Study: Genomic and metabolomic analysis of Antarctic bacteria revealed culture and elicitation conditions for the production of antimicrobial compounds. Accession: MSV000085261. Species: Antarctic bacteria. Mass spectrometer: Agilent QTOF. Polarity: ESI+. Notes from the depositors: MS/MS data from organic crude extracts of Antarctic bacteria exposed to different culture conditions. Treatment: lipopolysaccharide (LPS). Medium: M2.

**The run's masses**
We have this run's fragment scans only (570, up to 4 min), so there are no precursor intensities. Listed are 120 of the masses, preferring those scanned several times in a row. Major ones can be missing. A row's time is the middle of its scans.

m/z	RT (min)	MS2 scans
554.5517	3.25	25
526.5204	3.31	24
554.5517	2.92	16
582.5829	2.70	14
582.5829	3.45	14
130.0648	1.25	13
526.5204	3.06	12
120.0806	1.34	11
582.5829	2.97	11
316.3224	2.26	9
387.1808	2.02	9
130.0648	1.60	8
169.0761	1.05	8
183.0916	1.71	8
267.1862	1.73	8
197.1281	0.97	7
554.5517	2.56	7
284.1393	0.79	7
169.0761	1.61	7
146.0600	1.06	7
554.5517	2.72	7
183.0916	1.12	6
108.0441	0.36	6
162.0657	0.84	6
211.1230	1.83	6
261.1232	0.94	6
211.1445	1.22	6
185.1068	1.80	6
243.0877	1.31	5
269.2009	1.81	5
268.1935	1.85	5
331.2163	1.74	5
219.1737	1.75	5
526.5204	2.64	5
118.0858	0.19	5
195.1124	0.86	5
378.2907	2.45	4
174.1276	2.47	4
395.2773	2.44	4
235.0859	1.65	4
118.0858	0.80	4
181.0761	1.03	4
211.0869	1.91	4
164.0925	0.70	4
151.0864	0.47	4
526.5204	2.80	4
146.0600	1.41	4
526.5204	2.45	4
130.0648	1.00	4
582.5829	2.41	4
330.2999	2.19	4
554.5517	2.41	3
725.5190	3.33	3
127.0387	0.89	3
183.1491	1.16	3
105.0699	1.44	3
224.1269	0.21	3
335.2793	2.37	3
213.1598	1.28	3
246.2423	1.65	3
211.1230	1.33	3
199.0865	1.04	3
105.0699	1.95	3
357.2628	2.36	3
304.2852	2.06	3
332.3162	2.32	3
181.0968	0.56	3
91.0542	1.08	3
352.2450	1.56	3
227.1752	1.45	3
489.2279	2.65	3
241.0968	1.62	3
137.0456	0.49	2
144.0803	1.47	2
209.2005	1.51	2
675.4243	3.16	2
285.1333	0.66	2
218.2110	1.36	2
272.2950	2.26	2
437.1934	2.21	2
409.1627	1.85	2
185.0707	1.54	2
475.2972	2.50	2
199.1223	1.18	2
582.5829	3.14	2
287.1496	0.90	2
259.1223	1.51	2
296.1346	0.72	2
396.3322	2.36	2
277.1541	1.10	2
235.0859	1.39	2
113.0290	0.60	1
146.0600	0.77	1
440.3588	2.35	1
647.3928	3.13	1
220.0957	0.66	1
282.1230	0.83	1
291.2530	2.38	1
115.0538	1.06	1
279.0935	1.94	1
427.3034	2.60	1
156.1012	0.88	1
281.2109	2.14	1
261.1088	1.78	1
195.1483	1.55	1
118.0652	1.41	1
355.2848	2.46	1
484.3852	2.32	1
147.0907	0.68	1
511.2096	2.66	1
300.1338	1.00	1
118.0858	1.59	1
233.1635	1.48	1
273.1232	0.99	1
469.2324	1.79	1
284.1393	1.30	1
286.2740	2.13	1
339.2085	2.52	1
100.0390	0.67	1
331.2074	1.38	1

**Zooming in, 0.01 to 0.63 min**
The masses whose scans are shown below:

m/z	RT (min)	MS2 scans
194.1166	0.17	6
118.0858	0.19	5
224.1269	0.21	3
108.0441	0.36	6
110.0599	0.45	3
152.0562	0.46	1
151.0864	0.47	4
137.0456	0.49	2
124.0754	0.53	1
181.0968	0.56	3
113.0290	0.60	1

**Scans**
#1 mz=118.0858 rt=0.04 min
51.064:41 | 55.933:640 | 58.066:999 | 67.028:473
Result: Best ion formula, uncertain: C5H12NO2+. Some main peaks are unassigned, so the spectrum may be mixed.

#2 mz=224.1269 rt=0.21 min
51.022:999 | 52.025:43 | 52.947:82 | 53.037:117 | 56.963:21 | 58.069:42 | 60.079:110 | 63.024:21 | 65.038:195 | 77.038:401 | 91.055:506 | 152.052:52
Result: Ion formula C12H18NO3+; adduct and structure open. A better scan would help confirm this. Confidence 0.98.
Annotated peaks: 51.022 C4H3+ | 53.037 C4H5+ | 60.079 C3H10N+ | 65.038 C5H5+ | 77.038 C6H5+ | 91.055 C7H7+

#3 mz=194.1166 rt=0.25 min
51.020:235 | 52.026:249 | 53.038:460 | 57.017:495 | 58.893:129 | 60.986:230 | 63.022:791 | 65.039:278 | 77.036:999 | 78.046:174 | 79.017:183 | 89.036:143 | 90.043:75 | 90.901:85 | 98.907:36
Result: Ion formula C11H16NO2+; adduct and structure open. Some main peaks are unassigned, so the spectrum may be mixed.

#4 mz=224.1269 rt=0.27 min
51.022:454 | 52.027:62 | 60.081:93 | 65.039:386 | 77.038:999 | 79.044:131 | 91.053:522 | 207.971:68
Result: Ion formula C12H18NO3+; adduct and structure open. A better scan would help confirm this. Confidence 0.95.
Annotated peaks: 51.022 C4H3+ | 60.081 C3H10N+ | 65.039 C5H5+ | 77.038 C6H5+ | 91.053 C7H7+

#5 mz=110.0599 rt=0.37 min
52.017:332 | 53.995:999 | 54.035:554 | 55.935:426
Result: Best ion formula, uncertain: C6H8NO+. Some main peaks are unassigned, so the spectrum may be mixed.

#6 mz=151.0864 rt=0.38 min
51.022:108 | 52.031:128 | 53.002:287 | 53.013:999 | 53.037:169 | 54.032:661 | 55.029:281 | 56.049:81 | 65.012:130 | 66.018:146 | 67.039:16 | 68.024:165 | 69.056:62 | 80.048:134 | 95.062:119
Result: Best ion formula, uncertain: C8H11N2O+. Confidence 0.61.
Annotated peaks: 51.022 C4H3+ | 53.002 C3HO+ loss of C5H10N2 | 53.013 C2HN2+ loss of C6H10O | 53.037 C4H5+ loss of C4H6N2O | 54.032 C3H4N+ loss of C5H7NO | 55.029 C2H3N2+ loss of C6H8O | 56.049 C3H6N+ loss of C5H5NO | 65.012 C3HN2+ loss of C5H10O | 80.048 C5H6N+ loss of C3H5NO

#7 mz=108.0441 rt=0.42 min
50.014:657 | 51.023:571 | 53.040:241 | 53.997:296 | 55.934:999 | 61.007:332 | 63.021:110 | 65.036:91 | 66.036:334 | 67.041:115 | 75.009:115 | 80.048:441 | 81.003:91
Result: Ion C6H6NO+, likely [M+H]+ of C6H5NO; structure open. Confidence 0.81.
Candidates for C6H5NO [M+H]+, with the chance of each: Pyridine-3-carbaldehyde, O=Cc1cccnc1: 0.17 | something else: 0.83
Annotated peaks: 51.023 C4H3+ loss of C2H3NO | 53.040 C4H5+ loss of C2HNO | 53.997 C2NO+ loss of C4H6 | 63.021 C5H3+ loss of CH3NO | 80.048 C5H6N+ loss of CO

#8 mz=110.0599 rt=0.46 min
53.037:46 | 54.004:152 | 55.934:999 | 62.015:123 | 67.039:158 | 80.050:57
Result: Best ion formula, uncertain: C6H8NO+. Some main peaks are unassigned, so the spectrum may be mixed.

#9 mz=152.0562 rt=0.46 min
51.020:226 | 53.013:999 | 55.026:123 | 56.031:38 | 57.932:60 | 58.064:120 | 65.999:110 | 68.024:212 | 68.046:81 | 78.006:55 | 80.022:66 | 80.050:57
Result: Ion formula C5H6N5O+; adduct and structure open. A better scan would help confirm this. Confidence 0.98.
Annotated peaks: 53.013 C2HN2+ loss of C3H5N3O | 65.999 C3NO+ loss of C2H6N4

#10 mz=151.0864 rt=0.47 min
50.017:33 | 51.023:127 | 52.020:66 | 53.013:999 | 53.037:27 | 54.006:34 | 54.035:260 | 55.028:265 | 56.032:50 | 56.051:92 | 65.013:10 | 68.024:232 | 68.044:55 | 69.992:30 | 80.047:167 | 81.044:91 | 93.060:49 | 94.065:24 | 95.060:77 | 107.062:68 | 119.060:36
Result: Best ion formula, uncertain: C8H11N2O+. Confidence 0.61.
Annotated peaks: 51.023 C4H3+ | 53.013 C2HN2+ loss of C6H10O | 54.035 C3H4N+ loss of C5H7NO | 55.028 C2H3N2+ loss of C6H8O | 56.051 C3H6N+ loss of C5H5NO | 81.044 C4H5N2+ loss of C4H6O | 95.060 C5H7N2+ loss of C3H4O

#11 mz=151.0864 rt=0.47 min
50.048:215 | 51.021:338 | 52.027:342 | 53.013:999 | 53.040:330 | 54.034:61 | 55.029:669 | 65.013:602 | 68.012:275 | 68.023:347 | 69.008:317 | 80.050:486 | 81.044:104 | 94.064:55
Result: Best ion formula, uncertain: C8H11N2O+. Confidence 0.61.
Annotated peaks: 51.021 C4H3+ | 53.013 C2HN2+ loss of C6H10O | 53.040 C4H5+ loss of C4H6N2O | 55.029 C2H3N2+ loss of C6H8O | 65.013 C3HN2+ loss of C5H10O | 68.012 C3H2NO+ loss of C5H9N | 69.008 C2HN2O+ loss of C6H10 | 80.050 C5H6N+ loss of C3H5NO | 81.044 C4H5N2+ loss of C4H6O | 94.064 C6H8N+ loss of C2H3NO

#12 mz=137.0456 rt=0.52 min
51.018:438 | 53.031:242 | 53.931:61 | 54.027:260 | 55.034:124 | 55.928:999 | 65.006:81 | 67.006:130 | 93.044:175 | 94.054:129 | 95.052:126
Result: Ion formula C5H5N4O+; adduct and structure open. A better scan would help confirm this. Some main peaks are unassigned, so the spectrum may be mixed.

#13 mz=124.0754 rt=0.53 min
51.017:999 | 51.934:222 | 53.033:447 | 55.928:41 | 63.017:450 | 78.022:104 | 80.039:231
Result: Ion formula C7H10NO+; adduct and structure open. Some main peaks are unassigned, so the spectrum may be mixed.

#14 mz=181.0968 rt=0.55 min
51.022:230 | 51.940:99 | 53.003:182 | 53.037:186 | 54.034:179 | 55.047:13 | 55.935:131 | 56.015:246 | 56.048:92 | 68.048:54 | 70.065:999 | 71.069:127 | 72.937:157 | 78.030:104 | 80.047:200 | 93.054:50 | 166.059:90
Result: Ion formula C9H13N2O2+; adduct and structure open. A better scan would help confirm this. Confidence 0.98.
Annotated peaks: 51.022 C4H3+ | 53.003 C3HO+ | 53.037 C4H5+ | 54.034 C3H4N+ | 56.048 C3H6N+ | 68.048 C4H6N+ | 70.065 C4H8N+

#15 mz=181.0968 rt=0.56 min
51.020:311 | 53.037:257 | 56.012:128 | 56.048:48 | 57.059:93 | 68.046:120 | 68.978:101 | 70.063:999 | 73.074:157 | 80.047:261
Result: Ion formula C9H13N2O2+; adduct and structure open. A better scan would help confirm this. Some main peaks are unassigned, so the spectrum may be mixed.

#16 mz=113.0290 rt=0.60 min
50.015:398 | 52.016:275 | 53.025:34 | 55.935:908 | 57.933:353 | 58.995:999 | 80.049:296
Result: Small ions: 80.049 C5H6N+, 52.016 C3H2N+.

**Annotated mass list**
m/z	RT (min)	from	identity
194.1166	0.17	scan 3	probably C11H16NO2+ (the spectrum may be mixed)
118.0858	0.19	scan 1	tentatively C5H12NO2+ (the spectrum may be mixed)
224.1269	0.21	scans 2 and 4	probably C12H18NO3+
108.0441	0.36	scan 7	probably C6H5NO [M+H]+
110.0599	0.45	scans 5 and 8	tentatively C6H8NO+ (the spectrum may be mixed)
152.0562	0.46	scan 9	probably C5H6N5O+
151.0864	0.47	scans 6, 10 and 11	tentatively C8H11N2O+
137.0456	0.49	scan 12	probably C5H5N4O+ (the spectrum may be mixed)
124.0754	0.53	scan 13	probably C7H10NO+ (the spectrum may be mixed)
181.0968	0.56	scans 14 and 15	probably C9H13N2O2+
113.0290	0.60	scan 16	unknown